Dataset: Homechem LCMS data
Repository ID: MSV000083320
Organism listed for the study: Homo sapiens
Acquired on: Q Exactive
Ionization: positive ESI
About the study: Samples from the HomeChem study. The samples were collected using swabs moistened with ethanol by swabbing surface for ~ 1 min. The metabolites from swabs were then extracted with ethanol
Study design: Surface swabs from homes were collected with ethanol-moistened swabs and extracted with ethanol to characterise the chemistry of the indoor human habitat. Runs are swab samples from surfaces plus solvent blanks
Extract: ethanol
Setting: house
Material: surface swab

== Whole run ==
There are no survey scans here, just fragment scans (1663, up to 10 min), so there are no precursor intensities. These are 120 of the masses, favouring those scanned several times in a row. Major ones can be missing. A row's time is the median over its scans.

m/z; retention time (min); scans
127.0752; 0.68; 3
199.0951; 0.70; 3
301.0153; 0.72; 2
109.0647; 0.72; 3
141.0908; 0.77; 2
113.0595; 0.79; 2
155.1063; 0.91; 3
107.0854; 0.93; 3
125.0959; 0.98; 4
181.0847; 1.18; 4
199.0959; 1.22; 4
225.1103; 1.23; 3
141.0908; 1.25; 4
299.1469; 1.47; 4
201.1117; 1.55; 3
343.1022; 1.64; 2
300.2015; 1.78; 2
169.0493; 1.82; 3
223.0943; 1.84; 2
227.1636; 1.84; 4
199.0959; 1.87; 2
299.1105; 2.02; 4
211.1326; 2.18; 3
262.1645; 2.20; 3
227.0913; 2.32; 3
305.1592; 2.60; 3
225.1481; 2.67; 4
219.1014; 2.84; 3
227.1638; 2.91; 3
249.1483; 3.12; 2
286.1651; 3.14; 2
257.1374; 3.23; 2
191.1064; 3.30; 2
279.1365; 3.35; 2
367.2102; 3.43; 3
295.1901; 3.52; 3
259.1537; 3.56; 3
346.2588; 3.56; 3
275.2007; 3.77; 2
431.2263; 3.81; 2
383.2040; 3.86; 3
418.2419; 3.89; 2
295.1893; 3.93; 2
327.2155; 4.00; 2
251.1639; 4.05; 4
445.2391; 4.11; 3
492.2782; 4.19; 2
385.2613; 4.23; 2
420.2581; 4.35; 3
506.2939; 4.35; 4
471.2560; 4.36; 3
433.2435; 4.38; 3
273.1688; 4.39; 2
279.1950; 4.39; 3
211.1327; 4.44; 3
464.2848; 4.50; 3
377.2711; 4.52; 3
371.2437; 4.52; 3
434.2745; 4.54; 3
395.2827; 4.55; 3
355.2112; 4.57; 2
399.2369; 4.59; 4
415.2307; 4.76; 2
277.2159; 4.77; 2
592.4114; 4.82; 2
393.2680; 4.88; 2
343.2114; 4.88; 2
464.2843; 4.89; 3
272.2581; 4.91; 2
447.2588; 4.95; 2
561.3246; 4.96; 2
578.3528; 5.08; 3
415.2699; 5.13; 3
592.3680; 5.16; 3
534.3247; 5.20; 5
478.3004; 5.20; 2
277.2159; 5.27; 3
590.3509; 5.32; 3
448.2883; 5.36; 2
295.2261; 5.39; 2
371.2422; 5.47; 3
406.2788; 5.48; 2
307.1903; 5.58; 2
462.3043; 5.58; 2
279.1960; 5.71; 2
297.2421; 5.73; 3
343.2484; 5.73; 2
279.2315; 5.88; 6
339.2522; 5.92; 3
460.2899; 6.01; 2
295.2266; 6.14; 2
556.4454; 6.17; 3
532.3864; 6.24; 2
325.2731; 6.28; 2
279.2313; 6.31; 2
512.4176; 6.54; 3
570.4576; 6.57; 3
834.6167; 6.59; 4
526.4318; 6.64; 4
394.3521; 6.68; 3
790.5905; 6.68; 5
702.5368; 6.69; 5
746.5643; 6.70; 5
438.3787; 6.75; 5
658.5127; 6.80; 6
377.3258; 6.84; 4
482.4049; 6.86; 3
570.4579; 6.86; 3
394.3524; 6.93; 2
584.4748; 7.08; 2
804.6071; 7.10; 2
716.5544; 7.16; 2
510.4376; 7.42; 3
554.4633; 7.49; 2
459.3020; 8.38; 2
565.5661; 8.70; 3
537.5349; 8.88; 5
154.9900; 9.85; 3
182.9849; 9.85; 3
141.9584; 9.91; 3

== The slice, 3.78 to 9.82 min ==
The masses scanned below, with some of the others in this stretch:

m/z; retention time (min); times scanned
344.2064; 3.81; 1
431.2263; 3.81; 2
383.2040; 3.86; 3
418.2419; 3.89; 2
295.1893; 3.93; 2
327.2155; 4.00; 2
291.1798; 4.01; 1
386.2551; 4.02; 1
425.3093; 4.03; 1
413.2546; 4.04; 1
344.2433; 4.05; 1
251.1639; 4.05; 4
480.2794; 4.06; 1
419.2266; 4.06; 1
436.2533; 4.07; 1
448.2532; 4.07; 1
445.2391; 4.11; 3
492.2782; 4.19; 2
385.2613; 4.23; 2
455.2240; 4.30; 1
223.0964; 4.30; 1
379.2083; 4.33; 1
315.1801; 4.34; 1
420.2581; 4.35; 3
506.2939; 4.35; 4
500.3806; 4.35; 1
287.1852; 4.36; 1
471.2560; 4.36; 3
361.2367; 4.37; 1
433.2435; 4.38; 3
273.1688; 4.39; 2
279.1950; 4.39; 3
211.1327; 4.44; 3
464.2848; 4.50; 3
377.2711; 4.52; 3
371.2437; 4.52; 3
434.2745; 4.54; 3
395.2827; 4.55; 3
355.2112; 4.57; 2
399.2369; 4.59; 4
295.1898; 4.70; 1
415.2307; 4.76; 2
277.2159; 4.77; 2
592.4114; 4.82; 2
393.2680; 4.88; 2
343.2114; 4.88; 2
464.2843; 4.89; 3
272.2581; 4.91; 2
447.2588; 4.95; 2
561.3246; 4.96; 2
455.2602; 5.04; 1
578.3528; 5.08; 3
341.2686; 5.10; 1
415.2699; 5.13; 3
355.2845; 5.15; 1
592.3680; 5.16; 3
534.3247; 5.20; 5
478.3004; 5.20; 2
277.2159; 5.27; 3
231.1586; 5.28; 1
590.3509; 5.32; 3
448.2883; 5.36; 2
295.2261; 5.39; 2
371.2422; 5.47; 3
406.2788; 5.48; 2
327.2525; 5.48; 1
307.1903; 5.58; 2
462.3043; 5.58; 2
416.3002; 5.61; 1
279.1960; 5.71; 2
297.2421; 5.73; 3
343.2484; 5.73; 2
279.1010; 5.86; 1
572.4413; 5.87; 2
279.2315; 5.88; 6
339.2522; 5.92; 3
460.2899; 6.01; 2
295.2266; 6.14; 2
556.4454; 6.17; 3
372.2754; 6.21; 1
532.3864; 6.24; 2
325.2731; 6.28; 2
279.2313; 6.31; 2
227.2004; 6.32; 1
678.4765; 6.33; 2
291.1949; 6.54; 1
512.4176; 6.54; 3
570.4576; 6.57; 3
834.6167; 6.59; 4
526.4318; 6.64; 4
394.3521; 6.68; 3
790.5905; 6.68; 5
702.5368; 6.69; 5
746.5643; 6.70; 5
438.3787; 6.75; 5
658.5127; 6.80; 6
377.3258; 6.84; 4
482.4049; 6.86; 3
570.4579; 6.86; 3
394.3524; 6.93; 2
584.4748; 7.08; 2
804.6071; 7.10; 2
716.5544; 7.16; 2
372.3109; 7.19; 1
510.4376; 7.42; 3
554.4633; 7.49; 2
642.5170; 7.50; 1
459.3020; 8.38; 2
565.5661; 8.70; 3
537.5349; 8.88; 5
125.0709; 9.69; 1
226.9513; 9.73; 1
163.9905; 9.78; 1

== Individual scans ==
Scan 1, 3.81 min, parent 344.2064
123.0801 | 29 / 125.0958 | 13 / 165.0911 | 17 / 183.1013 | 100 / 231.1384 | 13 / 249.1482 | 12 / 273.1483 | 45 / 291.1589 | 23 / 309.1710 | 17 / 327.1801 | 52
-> C17H30NO6+; most likely C17H26O6 as [M+NH4]+. No structure assigned. (p = 0.98).
Peak formulas, by exact mass: 327.1801: C17H27O6+ loss of NH3; 309.1710: C17H25O5+ loss of H2O + NH3; 291.1589: C17H23O4+ loss of 2 H2O + NH3; 273.1483: C17H21O3+; 249.1482: C15H21O3+; 231.1384: C15H19O2+; 183.1013: C10H15O3+; 165.0911: C10H13O2+

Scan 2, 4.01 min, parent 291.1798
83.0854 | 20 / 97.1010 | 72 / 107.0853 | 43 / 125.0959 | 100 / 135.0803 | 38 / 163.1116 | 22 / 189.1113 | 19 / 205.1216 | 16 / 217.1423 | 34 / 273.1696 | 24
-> C14H27O6+; most likely C14H26O6 as [M+H]+. No structure assigned. (p = 0.98).
Peak formulas, by exact mass: 273.1696: C14H25O5+ loss of H2O; 217.1423: C11H21O4+ loss of C3H6O2; 205.1216: C13H17O2+; 189.1113: C9H17O4+; 163.1116: C11H15O+; 107.0853: C8H11+; 97.1010: C7H13+; 83.0854: C6H11+

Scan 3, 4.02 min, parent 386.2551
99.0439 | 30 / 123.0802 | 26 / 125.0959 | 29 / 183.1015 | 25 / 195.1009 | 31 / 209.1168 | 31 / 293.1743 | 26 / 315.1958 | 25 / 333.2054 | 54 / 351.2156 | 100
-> Best ion formula, uncertain: C20H36NO6+. (p = 0.85).
Peak formulas, by exact mass: 351.2156: C20H31O5+ loss of H2O + NH3; 333.2054: C20H29O4+ loss of 2 H2O + NH3; 315.1958: C20H27O3+; 293.1743: C17H25O4+; 209.1168: C12H17O3+; 195.1009: C11H15O3+; 183.1015: C10H15O3+; 99.0439: C5H7O2+

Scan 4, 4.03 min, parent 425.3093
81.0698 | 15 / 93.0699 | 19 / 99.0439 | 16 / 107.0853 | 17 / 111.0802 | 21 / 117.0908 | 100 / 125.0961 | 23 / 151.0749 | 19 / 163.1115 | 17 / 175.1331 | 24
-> Likely PPG (7), CC(O)COC(C)COC(C)COC(C)COC(C)COC(C)COC(C)CO or a close isomer (C21H44O8, [M+H]+). (p = 0.81). Class: Organooxygen compounds.
Peak formulas, by exact mass: 175.1331: C9H19O3+; 163.1115: C11H15O+; 151.0749: C9H11O2+; 117.0908: C6H13O2+; 111.0802: C7H11O+; 107.0853: C8H11+; 99.0439: C5H7O2+; 93.0699: C7H9+; 81.0698: C6H9+
Chance of each structure for C21H44O8 [M+H]+: PPG (7), CC(O)COC(C)COC(C)COC(C)COC(C)COC(C)COC(C)CO, p=0.42; CC(O)C(C)OCC(COC(C)C(C)O)(COC(C)C(C)O)C(O)C(C)C(C)O, p=0.04; OCCCOCCCOCCCOCCCOCCCOCCCOCCCO, p=0.03; none of these, p=0.51

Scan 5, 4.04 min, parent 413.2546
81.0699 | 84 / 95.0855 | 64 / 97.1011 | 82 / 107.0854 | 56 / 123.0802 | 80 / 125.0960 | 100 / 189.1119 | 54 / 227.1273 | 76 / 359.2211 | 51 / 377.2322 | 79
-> Best ion formula, uncertain: C22H37O7+. Possibly formed in the source. (p = 0.74).
Peak formulas, by exact mass: 377.2322: C22H33O5+ loss of 2 H2O; 359.2211: C22H31O4+ loss of 3 H2O; 227.1273: C12H19O4+; 189.1119: C9H17O4+; 107.0854: C8H11+; 97.1011: C7H13+; 95.0855: C7H11+; 81.0699: C6H9+

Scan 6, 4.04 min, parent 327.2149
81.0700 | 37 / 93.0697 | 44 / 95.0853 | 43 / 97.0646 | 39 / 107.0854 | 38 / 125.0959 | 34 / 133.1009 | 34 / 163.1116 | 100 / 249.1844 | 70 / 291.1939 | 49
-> C18H31O5+; most likely C18H30O5 as [M+H]+. No structure assigned. (p = 0.83).
Peak formulas, by exact mass: 291.1939: C18H27O3+ loss of 2 H2O; 249.1844: C16H25O2+ loss of C2H6O3; 163.1116: C11H15O+; 133.1009: C10H13+; 107.0854: C8H11+; 97.0646: C6H9O+; 95.0853: C7H11+; 93.0697: C7H9+; 81.0700: C6H9+

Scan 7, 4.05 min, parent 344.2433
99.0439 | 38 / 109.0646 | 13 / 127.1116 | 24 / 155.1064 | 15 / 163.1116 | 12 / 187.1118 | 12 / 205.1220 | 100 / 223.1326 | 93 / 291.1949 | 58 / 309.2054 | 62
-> Elutes with scan 6, and the two masses fit one molecule, C18H30O5, as [M+H]+ there and [M+NH4]+ here. So this ion is probably C18H34NO5+.
Peak formulas, by exact mass: 309.2054: C18H29O4+ loss of H2O + NH3; 291.1949: C18H27O3+ loss of 2 H2O + NH3; 187.1118: C13H15O+; 163.1116: C11H15O+; 155.1064: C9H15O2+; 127.1116: C8H15O+; 109.0646: C7H9O+; 99.0439: C5H7O2+

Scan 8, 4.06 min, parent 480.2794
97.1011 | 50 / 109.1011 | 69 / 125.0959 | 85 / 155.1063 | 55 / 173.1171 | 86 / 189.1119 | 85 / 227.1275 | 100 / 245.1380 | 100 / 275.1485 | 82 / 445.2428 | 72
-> Best ion formula, uncertain: C22H42NO10+.
Peak formulas, by exact mass: 445.2428: C22H37O9+ loss of H2O + NH3; 275.1485: C13H23O6+; 245.1380: C12H21O5+; 227.1275: C12H19O4+; 189.1119: C9H17O4+; 173.1171: C9H17O3+; 155.1063: C9H15O2+; 109.1011: C8H13+; 97.1011: C7H13+

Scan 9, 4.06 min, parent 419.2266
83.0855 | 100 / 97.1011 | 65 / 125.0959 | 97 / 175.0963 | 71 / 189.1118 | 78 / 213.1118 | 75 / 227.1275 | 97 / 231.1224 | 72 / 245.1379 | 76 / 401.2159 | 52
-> Best ion formula, uncertain: C20H35O9+. Another ion of the same compound would help confirm this. (p = 0.90).
Peak formulas, by exact mass: 401.2159: C20H33O8+ loss of H2O; 245.1379: C12H21O5+; 231.1224: C11H19O5+; 227.1275: C12H19O4+; 213.1118: C11H17O4+; 189.1118: C9H17O4+; 175.0963: C8H15O4+; 97.1011: C7H13+; 83.0855: C6H11+

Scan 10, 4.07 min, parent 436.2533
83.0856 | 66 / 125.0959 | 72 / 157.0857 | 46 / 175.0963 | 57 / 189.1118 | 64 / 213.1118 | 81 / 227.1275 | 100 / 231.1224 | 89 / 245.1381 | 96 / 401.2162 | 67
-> Best ion formula, uncertain: C20H38NO9+.
Peak formulas, by exact mass: 401.2162: C20H33O8+ loss of H2O + NH3; 245.1381: C12H21O5+; 231.1224: C11H19O5+; 227.1275: C12H19O4+; 213.1118: C11H17O4+; 189.1118: C9H17O4+; 175.0963: C8H15O4+; 157.0857: C8H13O3+; 83.0856: C6H11+

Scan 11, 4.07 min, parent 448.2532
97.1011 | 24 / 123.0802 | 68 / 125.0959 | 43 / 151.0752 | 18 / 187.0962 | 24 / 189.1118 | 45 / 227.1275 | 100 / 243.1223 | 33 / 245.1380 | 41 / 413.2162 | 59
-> Best ion formula, uncertain: C21H38NO9+.
Peak formulas, by exact mass: 413.2162: C21H33O8+ loss of H2O + NH3; 245.1380: C12H21O5+; 243.1223: C12H19O5+; 227.1275: C12H19O4+; 189.1118: C9H17O4+; 187.0962: C9H15O4+; 151.0752: C9H11O2+; 97.1011: C7H13+

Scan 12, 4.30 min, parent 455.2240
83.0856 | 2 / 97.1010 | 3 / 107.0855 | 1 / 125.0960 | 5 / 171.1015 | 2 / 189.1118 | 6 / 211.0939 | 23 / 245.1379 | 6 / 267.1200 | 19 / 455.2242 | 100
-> Best ion formula, uncertain: C21H36NaO9+.
Peak formulas, by exact mass: 455.2242: C21H36NaO9+ precursor; 267.1200: C12H20NaO5+; 245.1379: C12H21O5+; 211.0939: C9H16NaO4+; 189.1118: C9H17O4+; 171.1015: C9H15O3+; 107.0855: C8H11+; 97.1010: C7H13+; 83.0856: C6H11+

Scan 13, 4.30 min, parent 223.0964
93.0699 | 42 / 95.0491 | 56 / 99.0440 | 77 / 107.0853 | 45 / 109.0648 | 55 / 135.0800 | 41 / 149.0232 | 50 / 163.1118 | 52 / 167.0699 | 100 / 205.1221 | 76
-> C12H15O4+; most likely C12H14O4 as [M+H]+. No structure assigned. (p = 0.81).
Peak formulas, by exact mass: 167.0699: C9H11O3+ loss of C3H4O; 149.0232: C8H5O3+ loss of C4H10O; 109.0648: C7H9O+; 107.0853: C8H11+; 99.0440: C5H7O2+; 95.0491: C6H7O+; 93.0699: C7H9+

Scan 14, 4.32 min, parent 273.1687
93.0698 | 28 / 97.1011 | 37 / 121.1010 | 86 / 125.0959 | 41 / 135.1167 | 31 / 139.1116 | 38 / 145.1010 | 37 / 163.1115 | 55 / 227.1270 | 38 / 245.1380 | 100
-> Best ion formula, uncertain: C14H25O5+. (p = 0.77).
Peak formulas, by exact mass: 245.1380: C12H21O5+ loss of C2H4; 227.1270: C12H19O4+ loss of C2H6O; 163.1115: C11H15O+; 145.1010: C11H13+; 139.1116: C9H15O+; 135.1167: C10H15+; 97.1011: C7H13+; 93.0698: C7H9+

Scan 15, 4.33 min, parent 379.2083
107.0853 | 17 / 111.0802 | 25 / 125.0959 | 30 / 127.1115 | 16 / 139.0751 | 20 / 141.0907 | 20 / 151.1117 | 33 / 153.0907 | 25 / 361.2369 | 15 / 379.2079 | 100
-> Best ion formula, uncertain: C19H32NaO6+. (p = 0.65).
Peak formulas, by exact mass: 379.2079: C19H32NaO6+ precursor; 153.0907: C9H13O2+; 151.1117: C10H15O+; 141.0907: C8H13O2+; 139.0751: C8H11O2+; 127.1115: C8H15O+; 111.0802: C7H11O+; 107.0853: C8H11+

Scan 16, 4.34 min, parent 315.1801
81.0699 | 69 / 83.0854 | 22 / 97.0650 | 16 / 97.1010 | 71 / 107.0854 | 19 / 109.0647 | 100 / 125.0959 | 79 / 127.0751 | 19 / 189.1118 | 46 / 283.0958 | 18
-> C16H27O6+; most likely C16H26O6 as [M+H]+. No structure assigned. (p = 0.83).
Peak formulas, by exact mass: 189.1118: C9H17O4+; 127.0751: C7H11O2+; 109.0647: C7H9O+; 107.0854: C8H11+; 97.1010: C7H13+; 97.0650: C6H9O+; 83.0854: C6H11+; 81.0699: C6H9+

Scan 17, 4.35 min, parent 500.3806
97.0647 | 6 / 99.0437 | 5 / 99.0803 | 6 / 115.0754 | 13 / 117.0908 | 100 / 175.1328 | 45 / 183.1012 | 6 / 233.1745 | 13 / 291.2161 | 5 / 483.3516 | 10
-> [M+NH4]+ of C24H50O9, probably PPG (8), CC(O)COC(C)COC(C)COC(C)COC(C)COC(C)COC(C)COC(C)CO. (p = 0.75). Class: Organooxygen compounds.
Peak formulas, by exact mass: 483.3516: C24H51O9+ loss of NH3; 233.1745: C12H25O4+; 183.1012: C10H15O3+; 175.1328: C9H19O3+; 117.0908: C6H13O2+; 115.0754: C6H11O2+; 99.0803: C6H11O+; 99.0437: C5H7O2+; 97.0647: C6H9O+
Chance of each structure for C24H50O9 [M+NH4]+: PPG (8), CC(O)COC(C)COC(C)COC(C)COC(C)COC(C)COC(C)COC(C)CO, p=0.75; OCCCOCCCOCCCOCCCOCCCOCCCOCCCOCCCO, p=0.05; CC(O)COC(C)COC(C)COC(C)COCC(C)OCC(C)OCC(C)OCC(C)O, p=0.04; none of these, p=0.16

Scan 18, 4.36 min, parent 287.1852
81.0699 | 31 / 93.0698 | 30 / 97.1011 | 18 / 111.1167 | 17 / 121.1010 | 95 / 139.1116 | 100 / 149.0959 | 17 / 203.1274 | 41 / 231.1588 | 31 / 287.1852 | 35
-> C15H27O5+; most likely C15H26O5 as [M+H]+. No structure assigned. (p = 0.85).
Peak formulas, by exact mass: 287.1852: C15H27O5+ precursor; 231.1588: C12H23O4+ loss of C3H4O; 203.1274: C10H19O4+ loss of C5H8O; 149.0959: C10H13O+; 139.1116: C9H15O+; 111.1167: C8H15+; 97.1011: C7H13+; 93.0698: C7H9+; 81.0699: C6H9+

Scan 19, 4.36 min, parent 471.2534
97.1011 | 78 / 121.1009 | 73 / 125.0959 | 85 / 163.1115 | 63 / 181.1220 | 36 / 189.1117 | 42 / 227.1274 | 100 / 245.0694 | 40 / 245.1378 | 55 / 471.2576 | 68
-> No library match. Formula candidates: C19H39N2O11+, score 0.55. If C19H39N2O11+: assigned ions: 245.1378 C12H21O5+, 227.1274 C12H19O4+, 189.1117 C9H17O4+, 181.1220 C11H17O2+, 163.1115 C11H15O+, 97.1011 C7H13+.

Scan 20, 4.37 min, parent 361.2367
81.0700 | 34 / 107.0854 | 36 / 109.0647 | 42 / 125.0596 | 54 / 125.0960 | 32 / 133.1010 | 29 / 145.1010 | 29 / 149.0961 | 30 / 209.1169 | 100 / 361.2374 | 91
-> Ion formula C22H33O4+; adduct and structure open. (p = 1.00).
Peak formulas, by exact mass: 361.2374: C22H33O4+ precursor; 209.1169: C12H17O3+; 149.0961: C10H13O+; 145.1010: C11H13+; 133.1010: C10H13+; 125.0596: C7H9O2+; 109.0647: C7H9O+; 107.0854: C8H11+; 81.0700: C6H9+

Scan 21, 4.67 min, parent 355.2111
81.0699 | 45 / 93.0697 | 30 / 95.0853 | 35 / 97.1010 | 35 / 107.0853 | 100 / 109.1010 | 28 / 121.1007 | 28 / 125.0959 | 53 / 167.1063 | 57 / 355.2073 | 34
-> Ion formula C19H31O6+; adduct and structure open. (p = 0.95).
Peak formulas, by exact mass: 355.2073: C19H31O6+ precursor; 167.1063: C10H15O2+; 109.1010: C8H13+; 107.0853: C8H11+; 97.1010: C7H13+; 95.0853: C7H11+; 93.0697: C7H9+; 81.0699: C6H9+

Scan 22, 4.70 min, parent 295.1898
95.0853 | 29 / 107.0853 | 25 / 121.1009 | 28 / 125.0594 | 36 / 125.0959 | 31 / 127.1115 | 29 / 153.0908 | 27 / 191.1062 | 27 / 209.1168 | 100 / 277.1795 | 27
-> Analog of Walleminone (C=C1CC(O)C(O)C(C)C(=O)CC2C1CC2(C)C); mass difference +42.0106, +C2H2O. Formula C17H26O4, [M+H]+. The link is tentative.
Peak formulas, by exact mass: 277.1795: C17H25O3+ loss of H2O; 209.1168: C12H17O3+ loss of C5H10O; 191.1062: C12H15O2+; 153.0908: C9H13O2+; 125.0594: C7H9O2+; 107.0853: C8H11+; 95.0853: C7H11+

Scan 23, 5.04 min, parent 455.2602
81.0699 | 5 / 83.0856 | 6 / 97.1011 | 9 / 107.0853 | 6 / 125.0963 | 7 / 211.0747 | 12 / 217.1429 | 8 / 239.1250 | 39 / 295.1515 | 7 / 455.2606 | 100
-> Ion formula C22H40NaO8+; adduct and structure open. Another ion of the same compound would help confirm this. (p = 0.96).
Peak formulas, by exact mass: 455.2606: C22H40NaO8+ precursor; 295.1515: C14H24NaO5+; 239.1250: C11H20NaO4+; 217.1429: C11H21O4+; 211.0747: C14H11O2+; 107.0853: C8H11+; 97.1011: C7H13+; 83.0856: C6H11+; 81.0699: C6H9+

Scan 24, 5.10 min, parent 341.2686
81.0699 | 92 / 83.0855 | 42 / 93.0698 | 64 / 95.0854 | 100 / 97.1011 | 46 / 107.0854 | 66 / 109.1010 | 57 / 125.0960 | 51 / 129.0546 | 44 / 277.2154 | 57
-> C20H37O4+; most likely C20H36O4 as [M+H]+. No structure assigned. (p = 0.83).
Peak formulas, by exact mass: 277.2154: C18H29O2+; 129.0546: C6H9O3+; 109.1010: C8H13+; 107.0854: C8H11+; 97.1011: C7H13+; 95.0854: C7H11+; 93.0698: C7H9+; 83.0855: C6H11+; 81.0699: C6H9+

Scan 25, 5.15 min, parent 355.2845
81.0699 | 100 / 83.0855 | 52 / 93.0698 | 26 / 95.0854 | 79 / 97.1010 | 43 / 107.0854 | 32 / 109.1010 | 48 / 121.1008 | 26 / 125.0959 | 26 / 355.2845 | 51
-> Ion formula C21H39O4+; adduct and structure open. (p = 1.00).
Peak formulas, by exact mass: 355.2845: C21H39O4+ precursor; 109.1010: C8H13+; 107.0854: C8H11+; 97.1010: C7H13+; 95.0854: C7H11+; 93.0698: C7H9+; 83.0855: C6H11+; 81.0699: C6H9+

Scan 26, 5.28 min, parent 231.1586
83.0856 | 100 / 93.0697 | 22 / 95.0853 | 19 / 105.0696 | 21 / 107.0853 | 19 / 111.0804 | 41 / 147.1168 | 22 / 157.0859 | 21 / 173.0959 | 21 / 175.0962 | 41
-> C12H23O4+; most likely C12H22O4 as [M+H]+. No structure assigned. (p = 0.99).
Peak formulas, by exact mass: 175.0962: C8H15O4+ loss of C4H8; 157.0859: C8H13O3+ loss of C4H10O; 147.1168: C11H15+; 111.0804: C7H11O+; 107.0853: C8H11+; 105.0696: C8H9+; 95.0853: C7H11+; 93.0697: C7H9+; 83.0856: C6H11+

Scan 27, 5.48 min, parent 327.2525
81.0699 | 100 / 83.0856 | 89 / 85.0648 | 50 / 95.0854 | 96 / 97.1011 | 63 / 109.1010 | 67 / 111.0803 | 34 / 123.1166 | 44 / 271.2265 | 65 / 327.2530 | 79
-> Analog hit: FA 18:1;O2 | [M+H-H2O]+ | delta +30.0106 | +CH2O. That gives C19H35O4+. The formula is firmer than the structure.
Peak formulas, by exact mass: 327.2530: C19H35O4+ precursor; 123.1166: C9H15+; 111.0803: C7H11O+; 109.1010: C8H13+; 97.1011: C7H13+; 95.0854: C7H11+; 85.0648: C5H9O+; 83.0856: C6H11+; 81.0699: C6H9+

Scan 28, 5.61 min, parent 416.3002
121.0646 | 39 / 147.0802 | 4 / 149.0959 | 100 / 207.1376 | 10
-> Best ion formula, uncertain: C22H42NO6+. (p = 0.67).
Peak formulas, by exact mass: 207.1376: C13H19O2+; 149.0959: C10H13O+; 147.0802: C10H11O+; 121.0646: C8H9O+

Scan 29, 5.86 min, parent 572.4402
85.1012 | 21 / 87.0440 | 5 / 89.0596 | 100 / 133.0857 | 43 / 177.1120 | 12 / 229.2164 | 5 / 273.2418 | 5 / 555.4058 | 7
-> C28H62NO10+; most likely C28H58O10 as [M+NH4]+. No structure assigned. (p = 0.97). Class: Organooxygen compounds.
Peak formulas, by exact mass: 273.2418: C16H33O3+; 229.2164: C14H29O2+; 177.1120: C8H17O4+; 133.0857: C6H13O3+; 89.0596: C4H9O2+; 87.0440: C4H7O2+; 85.1012: C6H13+
Chance of each structure for C28H58O10 [M+NH4]+: CCCCCCCCCCOCCOCCOCCOCCOCCOCCOCCOCCOCCO, p=0.46; CC(C)CCCCCCCOCCOCCOCCOCCOCCOCCOCCOCCOCCO, p=0.05; none of these, p=0.49

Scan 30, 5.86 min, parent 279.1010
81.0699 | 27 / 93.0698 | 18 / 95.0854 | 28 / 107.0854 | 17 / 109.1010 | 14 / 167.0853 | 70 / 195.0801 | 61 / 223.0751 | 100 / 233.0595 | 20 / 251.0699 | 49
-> C18H15O3+; most likely C18H14O3 as [M+H]+. No structure assigned. (p = 0.80).
Peak formulas, by exact mass: 251.0699: C16H11O3+ loss of C2H4; 233.0595: C16H9O2+ loss of C2H6O; 223.0751: C15H11O2+ loss of C3H4O; 195.0801: C14H11O+ loss of C4H4O2; 167.0853: C13H11+; 93.0698: C7H9+; 81.0699: C6H9+
Chance of each structure: 2-ethoxy-3-phenylnaphthalene-1,4-dione, CCOC1=C(c2ccccc2)C(=O)c2ccccc2C1=O as [M+H]+, p=0.49; 2-ethoxy-6-phenylnaphthalene-1,4-dione, CCOC1=CC(=O)c2cc(-c3ccccc3)ccc2C1=O as [M+H]+, p=0.07; ethyl 2-[3-(2-hydroxyphenyl)prop-2-enoyl]benzoate, CCOC(=O)c1ccccc1C(=O)C=Cc1ccccc1O as [M+H-H2O]+, p=0.04; CCOC1=C(c2ccccc2)C(=O)C(=O)c2ccccc21 as [M+H]+ (in silico), p=0.03; none of these, p=0.37

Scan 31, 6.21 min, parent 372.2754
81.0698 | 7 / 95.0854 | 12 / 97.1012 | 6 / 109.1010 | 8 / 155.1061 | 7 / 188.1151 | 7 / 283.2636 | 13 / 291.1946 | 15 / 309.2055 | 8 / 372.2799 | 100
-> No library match. Formula candidates: C20H38NO5+, score 0.43. By mass alone: 109.1010 C8H13+, 97.1012 C7H13+, 95.0854 C7H11+, 81.0698 C6H9+.

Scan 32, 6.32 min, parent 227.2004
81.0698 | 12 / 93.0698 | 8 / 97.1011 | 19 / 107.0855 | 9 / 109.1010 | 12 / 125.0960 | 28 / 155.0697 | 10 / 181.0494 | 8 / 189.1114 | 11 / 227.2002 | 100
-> Ion formula C14H27O2+; adduct and structure open. (p = 1.00).
Peak formulas, by exact mass: 227.2002: C14H27O2+ precursor; 109.1010: C8H13+; 107.0855: C8H11+; 97.1011: C7H13+; 93.0698: C7H9+; 81.0698: C6H9+

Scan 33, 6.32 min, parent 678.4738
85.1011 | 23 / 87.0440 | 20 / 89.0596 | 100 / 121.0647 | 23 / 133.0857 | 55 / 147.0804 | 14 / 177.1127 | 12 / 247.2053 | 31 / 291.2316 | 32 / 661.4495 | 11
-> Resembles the [M+NH4]+ spectrum of Nonoxynol-9 (CCCCCCCCCc1ccc(OCCOCCOCCOCCOCCOCCOCCOCCOCCO)cc1, m/z 634.4525); the precursor differs by +C2H4O. Likely C35H64O11, observed as [M+NH4]+. The formula is firmer than the structure.
Peak formulas, by exact mass: 661.4495: C35H65O11+ loss of NH3; 291.2316: C19H31O2+; 247.2053: C17H27O+; 177.1127: C8H17O4+; 147.0804: C10H11O+; 133.0857: C6H13O3+; 121.0647: C8H9O+; 89.0596: C4H9O2+; 87.0440: C4H7O2+; 85.1011: C6H13+

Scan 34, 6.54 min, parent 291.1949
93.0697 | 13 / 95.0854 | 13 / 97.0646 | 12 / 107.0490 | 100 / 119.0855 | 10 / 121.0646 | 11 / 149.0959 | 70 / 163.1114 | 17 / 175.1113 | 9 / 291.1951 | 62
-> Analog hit: FA 18:3;O | [M+H-H2O]+ | delta +13.9793 | +O -H2. That gives C18H27O3+. Reads as CH2 oxidized to a carbonyl. The formula is firmer than the structure.
Peak formulas, by exact mass: 291.1951: C18H27O3+ precursor; 175.1113: C12H15O+; 163.1114: C11H15O+; 149.0959: C10H13O+; 121.0646: C8H9O+; 119.0855: C9H11+; 107.0490: C7H7O+; 97.0646: C6H9O+; 95.0854: C7H11+; 93.0697: C7H9+

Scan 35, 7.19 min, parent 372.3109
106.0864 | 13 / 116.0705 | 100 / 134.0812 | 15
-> Ion formula C21H42NO4+; adduct and structure open. (p = 1.00).
Peak formulas, by exact mass: 134.0812: C5H12NO3+; 116.0705: C5H10NO2+; 106.0864: C4H12NO2+

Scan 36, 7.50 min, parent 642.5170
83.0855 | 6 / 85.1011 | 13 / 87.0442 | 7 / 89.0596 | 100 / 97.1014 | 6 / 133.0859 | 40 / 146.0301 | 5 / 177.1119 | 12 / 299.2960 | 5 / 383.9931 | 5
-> C33H72NO10+; most likely C33H68O10 as [M+NH4]+. No structure assigned. (p = 0.96).
Peak formulas, by exact mass: 177.1119: C8H17O4+; 133.0859: C6H13O3+; 97.1014: C7H13+; 89.0596: C4H9O2+; 87.0442: C4H7O2+; 85.1011: C6H13+; 83.0855: C6H11+
Chance of each structure for C33H68O10 [M+NH4]+: CCCCCCCCCCCCCCCOCCOCCOCCOCCOCCOCCOCCOCCOCCO, p=0.51; none of these, p=0.49

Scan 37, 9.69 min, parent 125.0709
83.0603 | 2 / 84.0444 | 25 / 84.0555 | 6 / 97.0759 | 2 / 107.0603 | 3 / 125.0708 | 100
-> Ion formula C6H9N2O+; adduct and structure open. (p = 1.00). Class: Diazines.
Peak formulas, by exact mass: 125.0708: C6H9N2O+ precursor; 107.0603: C6H7N2+ loss of H2O; 97.0759: C5H9N2+ loss of CO; 84.0444: C4H6NO+ loss of C2H3N; 83.0603: C4H7N2+ loss of C2H2O

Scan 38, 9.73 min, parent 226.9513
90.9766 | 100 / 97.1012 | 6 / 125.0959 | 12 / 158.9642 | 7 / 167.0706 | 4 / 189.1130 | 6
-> Reads as salt cluster ion. (p = 0.97)

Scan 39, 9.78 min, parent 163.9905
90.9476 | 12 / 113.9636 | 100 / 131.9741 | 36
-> Reads as inorganic or metal-containing ion. (p = 0.80)

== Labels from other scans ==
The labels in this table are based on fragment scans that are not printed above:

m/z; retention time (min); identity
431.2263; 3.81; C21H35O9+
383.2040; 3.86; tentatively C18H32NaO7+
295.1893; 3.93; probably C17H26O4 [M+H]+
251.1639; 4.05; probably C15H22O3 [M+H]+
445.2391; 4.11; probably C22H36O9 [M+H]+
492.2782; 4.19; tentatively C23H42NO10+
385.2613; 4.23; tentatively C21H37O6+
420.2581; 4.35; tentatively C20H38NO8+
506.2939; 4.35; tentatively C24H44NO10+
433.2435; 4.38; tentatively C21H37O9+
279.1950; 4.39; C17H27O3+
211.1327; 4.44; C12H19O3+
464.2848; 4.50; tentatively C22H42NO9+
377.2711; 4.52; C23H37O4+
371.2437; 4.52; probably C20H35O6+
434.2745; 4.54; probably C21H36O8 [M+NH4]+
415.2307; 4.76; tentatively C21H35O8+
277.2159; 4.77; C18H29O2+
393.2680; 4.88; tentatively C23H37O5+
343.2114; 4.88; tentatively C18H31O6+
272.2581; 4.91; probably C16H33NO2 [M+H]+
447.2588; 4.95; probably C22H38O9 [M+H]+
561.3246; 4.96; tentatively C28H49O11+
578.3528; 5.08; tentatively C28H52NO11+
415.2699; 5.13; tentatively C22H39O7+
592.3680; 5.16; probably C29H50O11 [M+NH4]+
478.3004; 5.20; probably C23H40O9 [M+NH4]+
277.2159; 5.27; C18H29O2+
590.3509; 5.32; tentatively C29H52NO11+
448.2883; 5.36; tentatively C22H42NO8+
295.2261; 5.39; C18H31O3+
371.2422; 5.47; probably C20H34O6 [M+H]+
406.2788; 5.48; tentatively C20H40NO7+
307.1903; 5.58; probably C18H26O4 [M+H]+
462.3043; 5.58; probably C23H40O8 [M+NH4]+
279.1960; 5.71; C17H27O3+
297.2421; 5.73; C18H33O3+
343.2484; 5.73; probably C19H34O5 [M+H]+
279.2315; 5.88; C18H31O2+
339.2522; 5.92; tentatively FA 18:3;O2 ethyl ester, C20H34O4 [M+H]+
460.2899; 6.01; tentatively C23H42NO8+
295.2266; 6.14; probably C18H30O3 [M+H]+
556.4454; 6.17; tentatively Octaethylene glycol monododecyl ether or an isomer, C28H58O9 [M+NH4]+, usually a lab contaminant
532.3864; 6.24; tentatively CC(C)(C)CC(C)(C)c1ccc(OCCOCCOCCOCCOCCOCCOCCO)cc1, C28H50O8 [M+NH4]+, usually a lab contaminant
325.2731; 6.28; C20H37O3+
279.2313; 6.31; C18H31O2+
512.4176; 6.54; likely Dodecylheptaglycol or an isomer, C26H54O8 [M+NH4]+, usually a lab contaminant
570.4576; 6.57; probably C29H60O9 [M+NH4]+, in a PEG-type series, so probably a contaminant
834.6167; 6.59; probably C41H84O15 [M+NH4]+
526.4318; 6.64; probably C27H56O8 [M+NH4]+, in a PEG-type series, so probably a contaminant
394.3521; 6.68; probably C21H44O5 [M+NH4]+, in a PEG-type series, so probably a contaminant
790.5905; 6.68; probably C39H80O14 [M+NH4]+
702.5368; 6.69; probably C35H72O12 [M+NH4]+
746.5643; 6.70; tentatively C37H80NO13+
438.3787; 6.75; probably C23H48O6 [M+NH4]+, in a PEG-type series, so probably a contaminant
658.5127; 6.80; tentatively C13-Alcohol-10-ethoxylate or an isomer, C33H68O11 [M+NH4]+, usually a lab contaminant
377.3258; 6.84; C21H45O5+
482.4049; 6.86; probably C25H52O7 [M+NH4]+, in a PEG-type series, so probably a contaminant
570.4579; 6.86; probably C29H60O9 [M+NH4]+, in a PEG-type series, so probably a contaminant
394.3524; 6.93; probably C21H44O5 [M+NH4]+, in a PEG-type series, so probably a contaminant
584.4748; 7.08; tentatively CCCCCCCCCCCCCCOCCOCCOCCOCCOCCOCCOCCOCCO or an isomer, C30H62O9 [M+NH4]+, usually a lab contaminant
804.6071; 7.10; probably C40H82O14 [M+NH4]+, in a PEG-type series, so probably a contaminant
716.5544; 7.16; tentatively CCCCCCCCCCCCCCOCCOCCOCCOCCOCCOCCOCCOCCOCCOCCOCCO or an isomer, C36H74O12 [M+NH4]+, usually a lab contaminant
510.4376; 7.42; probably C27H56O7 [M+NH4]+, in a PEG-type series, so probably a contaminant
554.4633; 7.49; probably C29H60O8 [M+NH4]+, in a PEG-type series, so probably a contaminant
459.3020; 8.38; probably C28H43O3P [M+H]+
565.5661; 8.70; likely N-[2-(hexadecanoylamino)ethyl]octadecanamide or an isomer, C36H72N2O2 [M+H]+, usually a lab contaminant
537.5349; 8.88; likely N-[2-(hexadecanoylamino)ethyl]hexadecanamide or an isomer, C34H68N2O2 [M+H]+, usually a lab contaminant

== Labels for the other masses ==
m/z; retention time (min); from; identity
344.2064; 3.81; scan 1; probably C17H26O6 [M+NH4]+
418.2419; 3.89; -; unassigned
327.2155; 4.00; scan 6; probably C18H30O5 [M+H]+
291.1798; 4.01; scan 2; probably C14H26O6 [M+H]+
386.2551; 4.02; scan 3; tentatively C20H36NO6+
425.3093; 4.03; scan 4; likely PPG (7) or an isomer, C21H44O8 [M+H]+, usually a lab contaminant
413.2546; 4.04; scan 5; tentatively C22H37O7+
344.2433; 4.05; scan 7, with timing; probably [M+NH4]+ of the molecule that gives 327.2155 (C18H30O5)
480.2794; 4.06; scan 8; tentatively C22H42NO10+
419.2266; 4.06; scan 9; tentatively C20H35O9+
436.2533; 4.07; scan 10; tentatively C20H38NO9+
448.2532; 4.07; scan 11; tentatively C21H38NO9+
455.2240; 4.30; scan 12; tentatively C21H36NaO9+
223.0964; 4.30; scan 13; probably C12H14O4 [M+H]+
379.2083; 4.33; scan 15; tentatively C19H32NaO6+
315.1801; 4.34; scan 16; probably C16H26O6 [M+H]+
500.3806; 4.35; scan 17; likely PPG (8), C24H50O9 [M+NH4]+, usually a lab contaminant
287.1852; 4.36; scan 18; probably C15H26O5 [M+H]+
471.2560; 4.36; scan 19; unassigned
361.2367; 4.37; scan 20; C22H33O4+
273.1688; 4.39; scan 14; tentatively C14H25O5+
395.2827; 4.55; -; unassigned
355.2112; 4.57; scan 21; C19H31O6+
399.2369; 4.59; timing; probably [M+H-H2O]+ of the molecule that gives 434.2745 (C21H36O8)
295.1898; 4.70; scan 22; probably C17H26O4 [M+H]+
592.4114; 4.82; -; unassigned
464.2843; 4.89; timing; probably [M+NH4]+ of the molecule that gives 447.2588 (C22H38O9)
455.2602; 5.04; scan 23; probably C22H40NaO8+
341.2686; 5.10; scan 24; probably C20H36O4 [M+H]+
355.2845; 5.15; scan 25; C21H39O4+
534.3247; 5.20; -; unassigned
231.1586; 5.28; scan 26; probably C12H22O4 [M+H]+
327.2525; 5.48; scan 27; C19H35O4+
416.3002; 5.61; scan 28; tentatively C22H42NO6+
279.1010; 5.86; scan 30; probably C18H14O3 [M+H]+
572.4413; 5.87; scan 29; probably C28H58O10 [M+NH4]+
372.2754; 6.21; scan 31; unassigned
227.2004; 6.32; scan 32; C14H27O2+
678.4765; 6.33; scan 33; probably C35H64O11 [M+NH4]+
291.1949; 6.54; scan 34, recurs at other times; C18H27O3+ (perhaps background, or a peak's tail)
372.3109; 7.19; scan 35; C21H42NO4+
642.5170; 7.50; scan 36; probably C33H68O10 [M+NH4]+, in a PEG-type series, so probably a contaminant
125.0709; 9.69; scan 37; C6H9N2O+
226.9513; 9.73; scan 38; probably a salt cluster ion
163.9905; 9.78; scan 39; probably an inorganic or metal-containing ion

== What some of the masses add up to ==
- At 4.00 min, 2 masses probably come from one molecule, C18H30O5: 327.2155 [M+H]+ and 344.2433 [M+NH4]+.
- At 4.54 min, 2 masses probably come from one molecule, C21H36O8: 434.2745 [M+NH4]+ and 399.2369 [M+H-H2O]+.
- At 4.95 min, 2 masses probably come from one molecule, C22H38O9: 447.2588 [M+H]+ and 464.2843 [M+NH4]+.